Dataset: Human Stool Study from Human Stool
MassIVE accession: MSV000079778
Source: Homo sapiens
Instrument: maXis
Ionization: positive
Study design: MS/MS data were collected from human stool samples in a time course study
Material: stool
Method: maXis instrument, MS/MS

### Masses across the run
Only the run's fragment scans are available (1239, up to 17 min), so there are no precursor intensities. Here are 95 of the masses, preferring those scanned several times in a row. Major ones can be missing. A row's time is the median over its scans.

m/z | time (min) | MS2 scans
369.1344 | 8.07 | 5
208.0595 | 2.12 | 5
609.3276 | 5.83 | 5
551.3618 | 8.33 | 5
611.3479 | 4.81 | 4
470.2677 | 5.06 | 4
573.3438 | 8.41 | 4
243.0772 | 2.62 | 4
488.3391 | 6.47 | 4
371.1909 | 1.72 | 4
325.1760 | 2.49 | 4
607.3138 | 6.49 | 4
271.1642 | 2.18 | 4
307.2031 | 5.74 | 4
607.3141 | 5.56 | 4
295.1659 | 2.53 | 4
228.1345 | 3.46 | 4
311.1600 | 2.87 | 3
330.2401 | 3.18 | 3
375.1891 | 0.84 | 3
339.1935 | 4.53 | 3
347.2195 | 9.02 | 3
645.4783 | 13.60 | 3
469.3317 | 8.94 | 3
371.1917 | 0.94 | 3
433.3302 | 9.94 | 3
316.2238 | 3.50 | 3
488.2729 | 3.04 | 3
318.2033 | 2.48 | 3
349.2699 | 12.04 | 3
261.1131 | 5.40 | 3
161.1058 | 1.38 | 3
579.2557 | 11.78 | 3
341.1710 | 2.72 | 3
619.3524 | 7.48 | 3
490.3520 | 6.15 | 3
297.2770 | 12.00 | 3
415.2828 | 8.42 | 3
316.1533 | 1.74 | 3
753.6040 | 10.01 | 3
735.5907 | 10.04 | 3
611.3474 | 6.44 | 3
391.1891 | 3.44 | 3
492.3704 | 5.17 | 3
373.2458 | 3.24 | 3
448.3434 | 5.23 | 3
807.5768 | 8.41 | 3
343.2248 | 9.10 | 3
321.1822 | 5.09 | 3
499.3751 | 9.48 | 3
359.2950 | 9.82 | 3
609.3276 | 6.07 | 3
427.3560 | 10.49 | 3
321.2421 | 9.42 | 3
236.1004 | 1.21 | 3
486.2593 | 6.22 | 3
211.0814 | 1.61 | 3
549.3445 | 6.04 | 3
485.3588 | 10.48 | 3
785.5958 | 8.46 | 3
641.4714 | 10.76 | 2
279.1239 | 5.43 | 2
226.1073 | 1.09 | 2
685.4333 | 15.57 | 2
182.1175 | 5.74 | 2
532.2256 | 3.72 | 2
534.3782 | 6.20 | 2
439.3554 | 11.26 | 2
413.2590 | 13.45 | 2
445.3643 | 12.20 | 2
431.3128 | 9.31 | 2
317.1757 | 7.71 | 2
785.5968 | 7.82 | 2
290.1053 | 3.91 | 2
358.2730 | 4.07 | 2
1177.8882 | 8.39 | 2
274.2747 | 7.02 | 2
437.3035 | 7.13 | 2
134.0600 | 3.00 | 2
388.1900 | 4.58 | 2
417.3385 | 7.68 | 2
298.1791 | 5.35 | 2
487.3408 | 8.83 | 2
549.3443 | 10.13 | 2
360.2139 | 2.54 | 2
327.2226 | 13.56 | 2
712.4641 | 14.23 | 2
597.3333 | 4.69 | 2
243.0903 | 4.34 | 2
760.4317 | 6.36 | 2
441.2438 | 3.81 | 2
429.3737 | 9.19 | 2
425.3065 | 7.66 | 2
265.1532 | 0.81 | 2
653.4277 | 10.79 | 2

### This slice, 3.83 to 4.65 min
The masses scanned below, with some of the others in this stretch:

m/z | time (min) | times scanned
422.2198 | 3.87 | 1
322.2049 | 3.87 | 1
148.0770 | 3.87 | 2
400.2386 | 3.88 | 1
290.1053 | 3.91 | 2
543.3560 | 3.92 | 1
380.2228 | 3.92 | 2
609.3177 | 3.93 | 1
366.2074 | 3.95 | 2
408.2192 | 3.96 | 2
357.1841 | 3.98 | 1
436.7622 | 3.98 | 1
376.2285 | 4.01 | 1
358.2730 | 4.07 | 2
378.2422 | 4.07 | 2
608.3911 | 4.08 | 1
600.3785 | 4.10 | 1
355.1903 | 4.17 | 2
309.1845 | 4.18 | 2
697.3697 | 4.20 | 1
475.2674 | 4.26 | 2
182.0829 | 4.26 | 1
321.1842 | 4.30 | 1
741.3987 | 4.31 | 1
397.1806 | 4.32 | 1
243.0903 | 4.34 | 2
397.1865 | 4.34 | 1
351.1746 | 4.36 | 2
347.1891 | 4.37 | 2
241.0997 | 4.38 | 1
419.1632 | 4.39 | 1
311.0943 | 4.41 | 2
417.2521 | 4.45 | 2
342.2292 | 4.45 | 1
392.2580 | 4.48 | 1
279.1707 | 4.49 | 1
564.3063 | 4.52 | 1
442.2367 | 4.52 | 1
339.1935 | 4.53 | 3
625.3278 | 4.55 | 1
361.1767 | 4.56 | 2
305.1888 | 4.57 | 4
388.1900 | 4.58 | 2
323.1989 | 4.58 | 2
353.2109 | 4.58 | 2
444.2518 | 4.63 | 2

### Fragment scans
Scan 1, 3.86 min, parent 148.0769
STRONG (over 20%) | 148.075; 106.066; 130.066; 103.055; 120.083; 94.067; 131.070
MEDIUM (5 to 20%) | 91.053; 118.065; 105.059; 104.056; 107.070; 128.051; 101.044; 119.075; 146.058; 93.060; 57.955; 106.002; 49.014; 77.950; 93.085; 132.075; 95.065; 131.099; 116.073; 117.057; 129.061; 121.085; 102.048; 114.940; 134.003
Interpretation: Neutral losses: H2O to 130.066, CH2O to 118.065, C2H2O to 106.066, CH3NO to 103.055. Likely O=C1CCc2ccccc2N1 (C9H9NO, [M+H]+). Confidence 0.71.
Ranked candidates for C9H9NO [M+H]+:
- 0.71 O=C1CCc2ccccc2N1
- 0.05 1,4-dihydroquinolin-3-ol, OC1=CNc2ccccc2C1
- 0.24 other

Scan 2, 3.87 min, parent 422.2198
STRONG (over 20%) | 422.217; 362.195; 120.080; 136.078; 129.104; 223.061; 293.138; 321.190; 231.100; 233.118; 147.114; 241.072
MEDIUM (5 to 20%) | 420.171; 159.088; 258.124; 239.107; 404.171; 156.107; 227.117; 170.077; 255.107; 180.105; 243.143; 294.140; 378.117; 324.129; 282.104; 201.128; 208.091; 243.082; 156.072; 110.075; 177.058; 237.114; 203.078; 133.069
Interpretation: Neutral losses: C2H4O2 to 362.195. Ion formula probably C22H32NO7+. A better scan would help confirm this.

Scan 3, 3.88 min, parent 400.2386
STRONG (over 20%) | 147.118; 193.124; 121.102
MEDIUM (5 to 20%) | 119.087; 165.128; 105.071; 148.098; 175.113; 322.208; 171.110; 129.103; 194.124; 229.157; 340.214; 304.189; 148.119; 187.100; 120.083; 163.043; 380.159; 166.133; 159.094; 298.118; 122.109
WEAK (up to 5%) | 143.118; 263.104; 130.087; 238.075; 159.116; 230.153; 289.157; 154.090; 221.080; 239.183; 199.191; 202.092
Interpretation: Ion formula probably C20H34NO7+. Confidence 0.74.

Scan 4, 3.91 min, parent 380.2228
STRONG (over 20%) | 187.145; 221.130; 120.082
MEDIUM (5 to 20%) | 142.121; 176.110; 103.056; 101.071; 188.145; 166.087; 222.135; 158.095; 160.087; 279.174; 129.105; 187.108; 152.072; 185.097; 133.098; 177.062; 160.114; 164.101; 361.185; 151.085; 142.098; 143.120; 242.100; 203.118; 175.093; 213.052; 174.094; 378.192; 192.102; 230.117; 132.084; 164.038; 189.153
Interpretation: Ion formula probably C19H30N3O5+. A better scan would help confirm this. Confidence 0.75.
Ranked candidates for C19H29N3O5 [M+H]+:
- 0.15 Thr-Leu-Phe, CC(C)CC(NC(=O)C(N)C(C)O)C(=O)NC(Cc1ccccc1)C(=O)O
- 0.15 Thr-Ile-Phe, CCC(C)C(NC(=O)C(N)C(C)O)C(=O)NC(Cc1ccccc1)C(=O)O
- 0.05 Thr-Phe-Leu, CC(C)CC(NC(=O)C(Cc1ccccc1)NC(=O)C(N)C(C)O)C(=O)O
- 0.04 Thr-Phe-Ile, CCC(C)C(NC(=O)C(Cc1ccccc1)NC(=O)C(N)C(C)O)C(=O)O
- 0.61 other

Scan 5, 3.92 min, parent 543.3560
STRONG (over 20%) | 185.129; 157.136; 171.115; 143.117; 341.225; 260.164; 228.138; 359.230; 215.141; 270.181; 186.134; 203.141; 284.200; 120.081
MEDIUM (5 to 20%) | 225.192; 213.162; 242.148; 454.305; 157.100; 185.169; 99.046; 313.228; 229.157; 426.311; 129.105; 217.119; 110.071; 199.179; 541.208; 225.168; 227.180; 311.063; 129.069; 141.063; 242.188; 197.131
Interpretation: Ion formula probably C25H47N6O7+. A better scan would help confirm this. Confidence 0.69.

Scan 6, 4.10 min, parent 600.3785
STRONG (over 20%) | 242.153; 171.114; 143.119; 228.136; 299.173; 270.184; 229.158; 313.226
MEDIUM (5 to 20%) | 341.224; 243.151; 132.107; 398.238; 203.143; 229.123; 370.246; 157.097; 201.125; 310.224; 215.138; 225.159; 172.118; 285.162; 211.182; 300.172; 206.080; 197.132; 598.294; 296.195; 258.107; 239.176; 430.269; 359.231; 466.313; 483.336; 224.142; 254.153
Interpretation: C27H50N7O8+; most likely C27H49N7O8 as [M+H]+. No structure assigned. A better scan would help confirm this. Confidence 0.80.

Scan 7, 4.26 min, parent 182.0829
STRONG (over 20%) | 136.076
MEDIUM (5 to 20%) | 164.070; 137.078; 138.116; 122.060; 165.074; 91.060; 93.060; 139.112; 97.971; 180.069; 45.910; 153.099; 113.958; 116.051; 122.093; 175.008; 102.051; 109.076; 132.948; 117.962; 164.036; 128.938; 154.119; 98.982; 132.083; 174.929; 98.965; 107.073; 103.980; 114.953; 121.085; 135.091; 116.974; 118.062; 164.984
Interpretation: Neutral losses: CH2O2 to 136.076. C9H12NO3+; most likely C9H11NO3 as [M+H]+. No structure assigned. Confidence 0.80.

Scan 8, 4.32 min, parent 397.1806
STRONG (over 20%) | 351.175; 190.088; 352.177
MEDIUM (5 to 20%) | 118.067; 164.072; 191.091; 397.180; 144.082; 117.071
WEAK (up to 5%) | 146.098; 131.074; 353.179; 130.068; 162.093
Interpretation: Neutral losses: CH2O2 to 351.175. Ion formula probably C22H25N2O5+. A better scan would help confirm this.

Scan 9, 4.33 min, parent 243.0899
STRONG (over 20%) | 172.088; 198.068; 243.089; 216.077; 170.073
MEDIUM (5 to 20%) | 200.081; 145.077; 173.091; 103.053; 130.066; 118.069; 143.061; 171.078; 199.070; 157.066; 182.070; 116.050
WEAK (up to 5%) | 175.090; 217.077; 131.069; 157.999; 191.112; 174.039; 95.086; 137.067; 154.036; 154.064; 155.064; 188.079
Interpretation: [M+H]+ of C12H10N4O2: lumichrome, Cc1cc2nc3[nH]c(=O)[nH]c(=O)c3nc2cc1C. Confidence 0.92. Class: Pteridines and derivatives.
Ranked candidates for C12H10N4O2 [M+H]+:
- 0.92 lumichrome, Cc1cc2nc3[nH]c(=O)[nH]c(=O)c3nc2cc1C
- 0.08 other

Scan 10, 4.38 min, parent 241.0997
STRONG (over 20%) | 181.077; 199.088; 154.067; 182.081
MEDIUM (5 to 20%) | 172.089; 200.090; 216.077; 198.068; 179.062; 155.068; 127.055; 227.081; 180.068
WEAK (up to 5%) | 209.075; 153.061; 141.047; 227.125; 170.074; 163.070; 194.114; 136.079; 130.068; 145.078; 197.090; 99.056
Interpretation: C14H13N2O2+; most likely C14H12N2O2 as [M+H]+. No structure assigned. Confidence 0.95.

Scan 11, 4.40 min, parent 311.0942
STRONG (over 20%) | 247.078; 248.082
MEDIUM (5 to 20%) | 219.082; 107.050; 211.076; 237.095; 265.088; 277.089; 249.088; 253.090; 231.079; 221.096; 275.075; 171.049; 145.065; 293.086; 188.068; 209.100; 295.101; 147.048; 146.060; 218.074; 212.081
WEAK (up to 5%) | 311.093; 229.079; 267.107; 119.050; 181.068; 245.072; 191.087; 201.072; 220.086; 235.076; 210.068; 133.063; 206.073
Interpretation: Neutral losses: CH2O2 to 265.088, CH2O2 + H2O to 247.078, C2H2O3 to 237.095. C18H15O5+; most likely C18H14O5 as [M+H]+. No structure assigned. Confidence 0.86.

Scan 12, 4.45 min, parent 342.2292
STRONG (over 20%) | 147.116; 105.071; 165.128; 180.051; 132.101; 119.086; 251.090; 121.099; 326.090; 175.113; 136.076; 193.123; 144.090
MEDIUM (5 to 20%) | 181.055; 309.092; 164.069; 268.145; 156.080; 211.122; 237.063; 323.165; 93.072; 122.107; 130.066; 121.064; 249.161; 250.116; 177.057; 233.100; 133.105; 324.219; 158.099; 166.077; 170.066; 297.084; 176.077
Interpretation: Neutral losses: H2O to 324.219. Ion formula probably C18H32NO5+. Confidence 0.55.

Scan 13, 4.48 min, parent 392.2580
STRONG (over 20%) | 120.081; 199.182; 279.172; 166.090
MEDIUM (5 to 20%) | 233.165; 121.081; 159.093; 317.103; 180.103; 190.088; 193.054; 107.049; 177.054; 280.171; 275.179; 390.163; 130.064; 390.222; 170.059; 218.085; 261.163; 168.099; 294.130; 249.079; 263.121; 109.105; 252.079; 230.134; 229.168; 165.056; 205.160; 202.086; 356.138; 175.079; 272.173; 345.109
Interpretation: Ion formula probably C21H34N3O4+. Confidence 0.58.
Ranked candidates for C21H33N3O4 [M+H]+:
- 0.14 Leu-Leu-Phe, CC(C)CC(N)C(=O)NC(CC(C)C)C(=O)NC(Cc1ccccc1)C(=O)O
- 0.09 Leu-Phe-Leu, CC(C)CC(N)C(=O)NC(Cc1ccccc1)C(=O)NC(CC(C)C)C(=O)O
- 0.05 Phe-Leu-Leu, CC(C)CC(NC(=O)C(CC(C)C)NC(=O)C(N)Cc1ccccc1)C(=O)O
- 0.04 Phe-Leu-Ile, CCC(C)C(NC(=O)C(CC(C)C)NC(=O)C(N)Cc1ccccc1)C(=O)O
- 0.68 other

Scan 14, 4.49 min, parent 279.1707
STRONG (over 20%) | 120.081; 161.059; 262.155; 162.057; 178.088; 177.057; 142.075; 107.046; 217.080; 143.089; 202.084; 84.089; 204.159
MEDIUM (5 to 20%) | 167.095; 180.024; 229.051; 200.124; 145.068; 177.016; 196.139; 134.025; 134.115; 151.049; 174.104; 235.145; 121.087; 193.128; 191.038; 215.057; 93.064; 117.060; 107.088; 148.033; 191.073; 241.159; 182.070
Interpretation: Ion formula C15H23N2O3+; adduct and structure open. A better scan would help confirm this. Much of the strong signal is not assigned to this ion.

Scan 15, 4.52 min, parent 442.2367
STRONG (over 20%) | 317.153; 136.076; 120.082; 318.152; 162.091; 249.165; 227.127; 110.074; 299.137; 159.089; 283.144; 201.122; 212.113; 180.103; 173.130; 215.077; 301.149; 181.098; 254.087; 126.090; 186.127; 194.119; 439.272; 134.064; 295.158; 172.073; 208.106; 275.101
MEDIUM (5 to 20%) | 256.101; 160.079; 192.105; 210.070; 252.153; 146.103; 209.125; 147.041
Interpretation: Ion formula probably C24H32N3O5+. A better scan would help confirm this. Confidence 0.53.

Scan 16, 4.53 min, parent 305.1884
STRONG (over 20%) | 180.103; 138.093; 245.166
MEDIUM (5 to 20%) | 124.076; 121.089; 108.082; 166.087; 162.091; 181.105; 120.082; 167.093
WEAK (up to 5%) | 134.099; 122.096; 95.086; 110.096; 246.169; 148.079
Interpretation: Ion formula C17H25N2O3+; adduct and structure open. Confidence 0.98.

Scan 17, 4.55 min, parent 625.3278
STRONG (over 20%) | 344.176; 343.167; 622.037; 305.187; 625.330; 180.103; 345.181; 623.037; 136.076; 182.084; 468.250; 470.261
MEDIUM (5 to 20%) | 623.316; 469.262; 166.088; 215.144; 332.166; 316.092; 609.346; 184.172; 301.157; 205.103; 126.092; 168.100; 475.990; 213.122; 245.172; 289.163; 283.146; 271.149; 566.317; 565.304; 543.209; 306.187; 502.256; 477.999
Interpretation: Neutral losses: C2H4O2 to 565.304. Ion formula probably C33H45N4O8+. This spectrum alone may not be enough to confirm it. Confidence 0.61.

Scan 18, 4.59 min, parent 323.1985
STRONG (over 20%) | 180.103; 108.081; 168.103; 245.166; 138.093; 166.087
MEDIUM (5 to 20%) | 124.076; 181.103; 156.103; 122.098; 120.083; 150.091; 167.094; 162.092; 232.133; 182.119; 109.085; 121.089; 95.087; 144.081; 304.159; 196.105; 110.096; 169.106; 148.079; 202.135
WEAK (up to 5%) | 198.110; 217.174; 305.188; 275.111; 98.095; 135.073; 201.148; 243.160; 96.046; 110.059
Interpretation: Ion formula probably C17H27N2O4+. Confidence 0.64.

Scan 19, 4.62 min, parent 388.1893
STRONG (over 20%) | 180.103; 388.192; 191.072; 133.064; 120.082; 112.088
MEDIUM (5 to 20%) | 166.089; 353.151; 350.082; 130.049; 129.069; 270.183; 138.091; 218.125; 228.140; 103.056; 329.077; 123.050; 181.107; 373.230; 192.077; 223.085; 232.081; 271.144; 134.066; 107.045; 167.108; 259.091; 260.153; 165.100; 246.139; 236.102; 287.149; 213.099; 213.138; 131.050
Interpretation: Neutral losses: H2O + NH3 to 353.151. C20H26N3O5+; most likely C20H25N3O5 as [M+H]+. No structure assigned. A better scan would help confirm this. Confidence 0.71.

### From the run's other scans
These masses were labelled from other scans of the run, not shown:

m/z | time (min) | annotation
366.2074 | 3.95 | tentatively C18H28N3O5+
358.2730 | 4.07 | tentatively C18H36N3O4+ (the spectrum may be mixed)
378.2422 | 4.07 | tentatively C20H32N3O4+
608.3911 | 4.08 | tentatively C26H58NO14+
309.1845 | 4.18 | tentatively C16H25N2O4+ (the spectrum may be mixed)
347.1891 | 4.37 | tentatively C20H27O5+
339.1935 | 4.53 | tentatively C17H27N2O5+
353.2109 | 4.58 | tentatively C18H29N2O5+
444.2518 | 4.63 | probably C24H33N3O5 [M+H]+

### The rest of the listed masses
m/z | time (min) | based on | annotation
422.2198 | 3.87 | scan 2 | tentatively C22H32NO7+
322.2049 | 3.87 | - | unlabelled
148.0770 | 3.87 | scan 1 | likely O=C1CCc2ccccc2N1, C9H9NO [M+H]+
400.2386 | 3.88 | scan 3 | tentatively C20H34NO7+
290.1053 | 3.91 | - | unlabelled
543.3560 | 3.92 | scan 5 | tentatively C25H47N6O7+
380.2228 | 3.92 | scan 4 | tentatively C19H30N3O5+
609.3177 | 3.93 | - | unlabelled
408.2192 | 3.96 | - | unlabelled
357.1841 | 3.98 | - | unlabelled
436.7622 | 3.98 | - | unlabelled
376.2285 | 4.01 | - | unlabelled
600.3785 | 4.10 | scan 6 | probably C27H49N7O8 [M+H]+
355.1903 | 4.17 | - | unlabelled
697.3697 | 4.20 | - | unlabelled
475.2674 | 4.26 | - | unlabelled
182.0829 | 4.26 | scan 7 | probably C9H11NO3 [M+H]+
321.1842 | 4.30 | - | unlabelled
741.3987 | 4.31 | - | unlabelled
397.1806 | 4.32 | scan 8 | tentatively C22H25N2O5+
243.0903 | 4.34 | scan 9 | lumichrome, C12H10N4O2 [M+H]+
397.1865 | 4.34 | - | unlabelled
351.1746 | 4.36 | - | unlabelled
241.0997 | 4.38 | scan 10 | probably C14H12N2O2 [M+H]+
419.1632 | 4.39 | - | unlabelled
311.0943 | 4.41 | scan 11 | probably C18H14O5 [M+H]+
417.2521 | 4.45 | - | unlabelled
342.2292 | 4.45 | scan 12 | tentatively C18H32NO5+
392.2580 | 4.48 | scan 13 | tentatively C21H34N3O4+
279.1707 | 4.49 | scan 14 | probably C15H23N2O3+ (the spectrum may be mixed)
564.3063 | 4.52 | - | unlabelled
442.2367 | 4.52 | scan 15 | tentatively C24H32N3O5+
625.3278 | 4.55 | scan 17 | tentatively C33H45N4O8+
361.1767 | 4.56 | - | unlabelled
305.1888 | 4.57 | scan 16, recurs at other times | C17H25N2O3+ (perhaps background, or a peak's tail)
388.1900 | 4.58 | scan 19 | probably C20H25N3O5 [M+H]+
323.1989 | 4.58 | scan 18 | tentatively C17H27N2O4+